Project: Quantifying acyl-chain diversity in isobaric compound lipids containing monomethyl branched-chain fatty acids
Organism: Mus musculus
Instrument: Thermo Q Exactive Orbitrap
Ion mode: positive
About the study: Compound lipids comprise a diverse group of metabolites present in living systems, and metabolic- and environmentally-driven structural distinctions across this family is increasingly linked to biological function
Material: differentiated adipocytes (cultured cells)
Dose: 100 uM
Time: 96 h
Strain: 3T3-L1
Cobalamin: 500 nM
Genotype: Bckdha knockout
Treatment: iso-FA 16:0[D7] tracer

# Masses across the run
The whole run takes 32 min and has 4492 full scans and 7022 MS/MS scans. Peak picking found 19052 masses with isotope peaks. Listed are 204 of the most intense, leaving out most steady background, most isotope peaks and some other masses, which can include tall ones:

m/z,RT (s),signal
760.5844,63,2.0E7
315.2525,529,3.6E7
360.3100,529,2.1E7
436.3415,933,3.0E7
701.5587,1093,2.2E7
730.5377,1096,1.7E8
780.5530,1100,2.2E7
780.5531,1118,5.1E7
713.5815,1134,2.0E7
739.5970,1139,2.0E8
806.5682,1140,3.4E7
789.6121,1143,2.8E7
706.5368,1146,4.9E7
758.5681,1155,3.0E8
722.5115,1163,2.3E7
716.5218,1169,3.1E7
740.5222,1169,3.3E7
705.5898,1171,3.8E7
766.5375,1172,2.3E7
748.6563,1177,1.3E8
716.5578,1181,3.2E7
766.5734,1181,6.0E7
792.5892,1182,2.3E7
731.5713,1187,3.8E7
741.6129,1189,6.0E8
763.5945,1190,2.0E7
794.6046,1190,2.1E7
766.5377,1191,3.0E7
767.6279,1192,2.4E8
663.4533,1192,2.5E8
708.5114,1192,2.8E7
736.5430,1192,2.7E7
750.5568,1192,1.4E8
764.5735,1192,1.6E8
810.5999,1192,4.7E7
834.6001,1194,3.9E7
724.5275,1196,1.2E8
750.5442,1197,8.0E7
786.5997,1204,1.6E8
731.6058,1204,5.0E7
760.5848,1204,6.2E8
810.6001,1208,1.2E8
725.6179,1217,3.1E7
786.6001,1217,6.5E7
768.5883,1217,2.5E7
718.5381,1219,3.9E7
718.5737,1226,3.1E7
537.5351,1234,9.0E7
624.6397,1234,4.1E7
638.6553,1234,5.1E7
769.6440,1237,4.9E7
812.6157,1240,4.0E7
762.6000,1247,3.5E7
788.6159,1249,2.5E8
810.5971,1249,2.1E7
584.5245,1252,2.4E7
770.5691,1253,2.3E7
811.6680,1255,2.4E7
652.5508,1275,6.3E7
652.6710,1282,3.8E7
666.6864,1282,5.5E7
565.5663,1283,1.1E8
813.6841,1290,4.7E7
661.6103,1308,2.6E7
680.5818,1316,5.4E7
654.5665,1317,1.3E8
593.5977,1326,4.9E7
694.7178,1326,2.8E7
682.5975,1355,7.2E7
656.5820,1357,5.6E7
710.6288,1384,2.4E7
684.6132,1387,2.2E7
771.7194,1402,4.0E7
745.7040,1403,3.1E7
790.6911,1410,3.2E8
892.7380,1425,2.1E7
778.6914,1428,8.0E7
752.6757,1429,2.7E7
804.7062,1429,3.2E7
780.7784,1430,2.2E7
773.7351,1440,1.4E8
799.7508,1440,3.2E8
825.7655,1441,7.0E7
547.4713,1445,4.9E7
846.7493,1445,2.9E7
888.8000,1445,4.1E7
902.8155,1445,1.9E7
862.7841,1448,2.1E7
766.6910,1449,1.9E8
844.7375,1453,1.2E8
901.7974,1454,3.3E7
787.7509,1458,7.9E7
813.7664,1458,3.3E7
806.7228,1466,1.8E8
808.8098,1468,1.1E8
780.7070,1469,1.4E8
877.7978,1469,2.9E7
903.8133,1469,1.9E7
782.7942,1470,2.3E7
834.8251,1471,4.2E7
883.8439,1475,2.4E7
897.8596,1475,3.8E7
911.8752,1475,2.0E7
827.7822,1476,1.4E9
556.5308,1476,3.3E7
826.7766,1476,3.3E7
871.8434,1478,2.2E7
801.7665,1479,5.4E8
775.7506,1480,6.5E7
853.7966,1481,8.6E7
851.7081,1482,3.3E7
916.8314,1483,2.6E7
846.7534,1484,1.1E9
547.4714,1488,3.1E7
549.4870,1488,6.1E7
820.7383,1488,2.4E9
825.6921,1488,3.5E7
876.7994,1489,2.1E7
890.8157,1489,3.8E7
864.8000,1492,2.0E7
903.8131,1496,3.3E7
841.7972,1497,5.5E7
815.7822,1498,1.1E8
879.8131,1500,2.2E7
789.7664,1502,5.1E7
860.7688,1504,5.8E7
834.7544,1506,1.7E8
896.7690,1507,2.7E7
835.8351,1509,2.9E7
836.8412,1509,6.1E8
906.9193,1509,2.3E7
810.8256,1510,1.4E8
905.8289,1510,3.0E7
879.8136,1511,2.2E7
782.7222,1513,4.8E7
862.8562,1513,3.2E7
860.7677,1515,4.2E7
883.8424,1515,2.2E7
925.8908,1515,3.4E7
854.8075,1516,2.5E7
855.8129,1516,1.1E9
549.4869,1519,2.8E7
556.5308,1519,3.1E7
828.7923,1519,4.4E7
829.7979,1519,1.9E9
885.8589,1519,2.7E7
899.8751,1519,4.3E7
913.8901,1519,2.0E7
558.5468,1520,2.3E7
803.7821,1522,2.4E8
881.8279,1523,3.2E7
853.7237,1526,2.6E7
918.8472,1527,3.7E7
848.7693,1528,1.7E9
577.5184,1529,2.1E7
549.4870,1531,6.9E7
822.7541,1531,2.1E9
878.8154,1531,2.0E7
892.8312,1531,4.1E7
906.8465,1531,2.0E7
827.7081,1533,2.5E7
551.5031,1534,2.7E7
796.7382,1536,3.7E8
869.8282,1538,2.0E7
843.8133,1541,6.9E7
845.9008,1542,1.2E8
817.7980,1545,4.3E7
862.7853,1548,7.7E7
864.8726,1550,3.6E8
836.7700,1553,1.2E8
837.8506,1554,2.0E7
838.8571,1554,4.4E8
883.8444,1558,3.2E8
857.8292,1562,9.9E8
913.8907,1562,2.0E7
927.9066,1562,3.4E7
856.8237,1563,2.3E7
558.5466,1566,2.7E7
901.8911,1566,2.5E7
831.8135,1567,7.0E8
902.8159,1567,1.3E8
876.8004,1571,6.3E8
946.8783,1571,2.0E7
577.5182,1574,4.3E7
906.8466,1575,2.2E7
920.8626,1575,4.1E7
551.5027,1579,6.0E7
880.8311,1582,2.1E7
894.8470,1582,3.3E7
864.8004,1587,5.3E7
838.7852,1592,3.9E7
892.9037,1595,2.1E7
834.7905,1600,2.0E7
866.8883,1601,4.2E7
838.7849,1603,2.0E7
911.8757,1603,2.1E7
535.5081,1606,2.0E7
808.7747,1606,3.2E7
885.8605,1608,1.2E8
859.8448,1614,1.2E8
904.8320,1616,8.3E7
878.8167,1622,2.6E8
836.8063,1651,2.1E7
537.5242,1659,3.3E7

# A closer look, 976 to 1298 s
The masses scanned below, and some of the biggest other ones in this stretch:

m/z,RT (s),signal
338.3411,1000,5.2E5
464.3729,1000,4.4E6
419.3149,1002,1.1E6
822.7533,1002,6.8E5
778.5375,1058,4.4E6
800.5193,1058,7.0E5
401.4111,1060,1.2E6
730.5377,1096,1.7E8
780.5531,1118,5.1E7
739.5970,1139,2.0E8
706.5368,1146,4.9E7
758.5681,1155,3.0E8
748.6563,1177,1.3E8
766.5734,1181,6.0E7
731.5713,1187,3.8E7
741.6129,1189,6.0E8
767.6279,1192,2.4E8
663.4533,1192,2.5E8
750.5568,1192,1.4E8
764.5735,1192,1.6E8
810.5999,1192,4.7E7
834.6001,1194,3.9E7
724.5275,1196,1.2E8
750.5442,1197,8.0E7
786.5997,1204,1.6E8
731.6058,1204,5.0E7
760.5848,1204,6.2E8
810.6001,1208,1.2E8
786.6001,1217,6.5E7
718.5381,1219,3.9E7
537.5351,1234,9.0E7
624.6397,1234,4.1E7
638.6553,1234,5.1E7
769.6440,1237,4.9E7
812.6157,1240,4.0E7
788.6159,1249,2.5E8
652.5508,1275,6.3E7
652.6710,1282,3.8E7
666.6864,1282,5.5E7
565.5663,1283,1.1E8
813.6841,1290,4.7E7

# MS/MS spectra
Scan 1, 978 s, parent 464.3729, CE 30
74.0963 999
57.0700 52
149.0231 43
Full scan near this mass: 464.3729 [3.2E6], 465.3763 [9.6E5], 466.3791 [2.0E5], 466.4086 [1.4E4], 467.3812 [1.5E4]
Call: Best ion formula, uncertain: C28H50NO4+. Confidence 0.78.

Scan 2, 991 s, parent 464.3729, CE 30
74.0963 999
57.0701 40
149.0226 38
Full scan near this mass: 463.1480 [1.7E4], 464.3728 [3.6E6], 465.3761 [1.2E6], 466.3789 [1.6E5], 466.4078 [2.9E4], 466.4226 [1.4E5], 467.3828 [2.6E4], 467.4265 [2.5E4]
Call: Best ion formula, uncertain: C28H50NO4+. Confidence 0.78.

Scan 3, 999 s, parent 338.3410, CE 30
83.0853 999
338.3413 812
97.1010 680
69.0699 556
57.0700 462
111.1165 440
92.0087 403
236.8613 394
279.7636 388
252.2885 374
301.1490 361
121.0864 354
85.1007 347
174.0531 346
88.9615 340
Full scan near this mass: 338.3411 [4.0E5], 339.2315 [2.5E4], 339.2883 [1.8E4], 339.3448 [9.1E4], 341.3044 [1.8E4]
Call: Ion formula C22H44NO+; adduct and structure open. Confidence 0.92.

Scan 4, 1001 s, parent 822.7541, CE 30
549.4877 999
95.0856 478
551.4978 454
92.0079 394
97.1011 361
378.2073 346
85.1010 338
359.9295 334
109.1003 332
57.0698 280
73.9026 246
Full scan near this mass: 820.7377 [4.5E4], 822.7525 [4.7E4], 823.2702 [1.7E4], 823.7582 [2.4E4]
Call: C51H100NO6+; most likely C51H96O6 as [M+NH4]+. No structure assigned. Confidence 0.94. Class: Glycerolipids.

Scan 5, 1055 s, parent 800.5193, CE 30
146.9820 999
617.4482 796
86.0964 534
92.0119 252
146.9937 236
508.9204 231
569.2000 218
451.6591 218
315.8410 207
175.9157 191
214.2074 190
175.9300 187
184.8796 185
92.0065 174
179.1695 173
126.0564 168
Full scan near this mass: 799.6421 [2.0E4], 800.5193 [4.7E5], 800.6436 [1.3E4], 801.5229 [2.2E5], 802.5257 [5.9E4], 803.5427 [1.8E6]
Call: Likely the lipid PC 36:6 (C44H76NO8P, [M+Na]+). This ion alone may not settle the call. Confidence 0.86.

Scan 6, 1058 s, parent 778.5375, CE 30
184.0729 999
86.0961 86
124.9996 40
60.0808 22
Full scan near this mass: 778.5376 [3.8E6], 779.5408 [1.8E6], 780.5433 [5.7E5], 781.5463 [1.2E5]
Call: Appears at about the same time as scan 5, and together they fit one molecule, C44H76NO8P, as [M+Na]+ there and [M+H]+ here. So this ion is probably C44H77NO8P+.

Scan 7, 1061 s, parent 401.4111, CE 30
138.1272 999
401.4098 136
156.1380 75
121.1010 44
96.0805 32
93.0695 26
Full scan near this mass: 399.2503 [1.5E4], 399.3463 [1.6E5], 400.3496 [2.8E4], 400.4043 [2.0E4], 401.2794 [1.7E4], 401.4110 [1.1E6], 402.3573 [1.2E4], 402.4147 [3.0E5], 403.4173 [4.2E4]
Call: Low-mass fragments fit 156.1380 C9H18NO+, 138.1272 C9H16N+. Ranked ion formulas (unconfirmed): C24H53N2O2+ 0.24. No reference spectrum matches.

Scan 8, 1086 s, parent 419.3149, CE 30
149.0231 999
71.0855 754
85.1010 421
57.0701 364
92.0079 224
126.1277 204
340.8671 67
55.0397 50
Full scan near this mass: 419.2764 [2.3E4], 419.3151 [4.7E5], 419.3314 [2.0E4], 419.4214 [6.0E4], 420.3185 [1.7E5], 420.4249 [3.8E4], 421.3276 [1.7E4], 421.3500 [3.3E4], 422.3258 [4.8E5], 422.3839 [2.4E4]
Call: C26H43O4+; most likely C26H42O4 as [M+H]+. No structure assigned. Confidence 0.96. Class: Benzene and substituted derivatives.

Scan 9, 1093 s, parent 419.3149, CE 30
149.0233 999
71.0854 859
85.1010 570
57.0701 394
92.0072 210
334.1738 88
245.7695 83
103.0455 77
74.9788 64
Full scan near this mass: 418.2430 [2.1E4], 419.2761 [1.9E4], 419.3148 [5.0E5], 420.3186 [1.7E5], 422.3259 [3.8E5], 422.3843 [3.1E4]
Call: C26H43O4+; most likely C26H42O4 as [M+H]+. No structure assigned. Confidence 0.96. Class: Benzene and substituted derivatives.

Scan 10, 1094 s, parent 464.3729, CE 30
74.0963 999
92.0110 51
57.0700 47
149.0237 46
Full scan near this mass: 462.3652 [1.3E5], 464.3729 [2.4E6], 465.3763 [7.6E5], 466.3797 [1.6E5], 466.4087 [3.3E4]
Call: Best ion formula, uncertain: C28H50NO4+. Confidence 0.78.

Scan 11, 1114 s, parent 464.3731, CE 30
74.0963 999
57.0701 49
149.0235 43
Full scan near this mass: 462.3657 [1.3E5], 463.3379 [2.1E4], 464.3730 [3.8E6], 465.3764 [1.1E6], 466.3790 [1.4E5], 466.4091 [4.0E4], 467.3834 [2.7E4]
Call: Best ion formula, uncertain: C28H50NO4+. Confidence 0.78.

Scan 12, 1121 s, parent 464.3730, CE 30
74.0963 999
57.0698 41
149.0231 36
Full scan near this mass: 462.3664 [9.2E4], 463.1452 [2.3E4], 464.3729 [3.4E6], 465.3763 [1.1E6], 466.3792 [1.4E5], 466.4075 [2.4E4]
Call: Best ion formula, uncertain: C28H50NO4+. Confidence 0.78.

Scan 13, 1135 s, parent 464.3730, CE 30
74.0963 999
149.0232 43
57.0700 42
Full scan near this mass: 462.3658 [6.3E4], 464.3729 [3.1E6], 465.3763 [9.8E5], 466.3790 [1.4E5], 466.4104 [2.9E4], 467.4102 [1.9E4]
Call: Best ion formula, uncertain: C28H50NO4+. Confidence 0.78.

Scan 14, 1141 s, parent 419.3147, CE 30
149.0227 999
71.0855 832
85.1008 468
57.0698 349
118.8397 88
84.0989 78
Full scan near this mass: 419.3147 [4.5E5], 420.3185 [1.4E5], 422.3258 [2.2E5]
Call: Ion formula C26H43O4+; adduct and structure open. Confidence 1.00. Class: Benzene and substituted derivatives.

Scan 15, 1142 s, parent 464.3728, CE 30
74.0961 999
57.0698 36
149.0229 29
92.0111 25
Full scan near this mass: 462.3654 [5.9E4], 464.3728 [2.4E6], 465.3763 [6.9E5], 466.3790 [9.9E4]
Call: Best ion formula, uncertain: C28H50NO4+. Confidence 0.78.

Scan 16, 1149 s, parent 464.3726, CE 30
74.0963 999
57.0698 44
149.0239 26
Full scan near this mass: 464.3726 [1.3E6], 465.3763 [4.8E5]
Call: Best ion formula, uncertain: C28H50NO4+. Confidence 0.78.

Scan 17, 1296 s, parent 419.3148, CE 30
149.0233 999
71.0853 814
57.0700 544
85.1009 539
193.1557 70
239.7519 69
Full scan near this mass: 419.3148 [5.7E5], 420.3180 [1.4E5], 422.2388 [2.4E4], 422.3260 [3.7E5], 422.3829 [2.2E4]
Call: C26H43O4+; most likely C26H42O4 as [M+H]+. No structure assigned. Confidence 0.98. Class: Benzene and substituted derivatives.

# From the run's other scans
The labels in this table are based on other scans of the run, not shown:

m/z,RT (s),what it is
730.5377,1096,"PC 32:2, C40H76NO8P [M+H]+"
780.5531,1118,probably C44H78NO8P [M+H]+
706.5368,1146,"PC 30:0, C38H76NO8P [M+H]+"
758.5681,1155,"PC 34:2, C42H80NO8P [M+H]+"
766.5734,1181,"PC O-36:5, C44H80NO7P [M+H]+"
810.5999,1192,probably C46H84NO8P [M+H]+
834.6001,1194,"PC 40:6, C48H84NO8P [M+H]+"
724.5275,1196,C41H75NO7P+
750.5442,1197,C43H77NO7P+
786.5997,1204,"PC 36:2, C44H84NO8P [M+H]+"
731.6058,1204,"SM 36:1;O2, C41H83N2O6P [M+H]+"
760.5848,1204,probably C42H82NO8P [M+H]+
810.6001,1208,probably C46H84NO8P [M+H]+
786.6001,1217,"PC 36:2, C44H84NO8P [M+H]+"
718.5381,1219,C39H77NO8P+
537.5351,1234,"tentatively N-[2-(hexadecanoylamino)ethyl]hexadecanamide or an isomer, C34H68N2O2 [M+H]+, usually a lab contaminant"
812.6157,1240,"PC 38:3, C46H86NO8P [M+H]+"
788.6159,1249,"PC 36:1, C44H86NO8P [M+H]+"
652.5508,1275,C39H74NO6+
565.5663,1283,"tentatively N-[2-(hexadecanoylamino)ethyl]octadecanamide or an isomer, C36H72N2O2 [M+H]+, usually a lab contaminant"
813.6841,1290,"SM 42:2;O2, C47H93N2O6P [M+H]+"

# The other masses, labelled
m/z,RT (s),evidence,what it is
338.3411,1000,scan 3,C22H44NO+
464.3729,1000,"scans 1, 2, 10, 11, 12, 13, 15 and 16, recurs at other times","tentatively C28H50NO4+ (perhaps background, or a peak's tail)"
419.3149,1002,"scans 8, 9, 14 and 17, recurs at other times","probably C26H42O4 [M+H]+ (perhaps background, or a peak's tail)"
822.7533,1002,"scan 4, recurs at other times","probably C51H96O6 [M+NH4]+ (perhaps background, or a peak's tail)"
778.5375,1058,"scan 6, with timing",probably [M+H]+ of the molecule that gives 800.5193 (likely PC 36:6)
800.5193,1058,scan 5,"likely PC 36:6, C44H76NO8P [M+Na]+"
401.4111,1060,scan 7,unlabelled
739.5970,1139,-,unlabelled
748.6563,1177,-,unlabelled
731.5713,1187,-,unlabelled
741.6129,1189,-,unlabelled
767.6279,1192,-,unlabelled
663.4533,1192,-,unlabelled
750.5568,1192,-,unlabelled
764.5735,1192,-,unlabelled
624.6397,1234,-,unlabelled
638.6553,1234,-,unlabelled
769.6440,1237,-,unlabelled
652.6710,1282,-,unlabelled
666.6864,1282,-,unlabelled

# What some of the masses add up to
- At 1058 s, 2 masses probably come from one molecule, likely PC 36:6 (C44H76NO8P): 800.5193 [M+Na]+ and 778.5375 [M+H]+.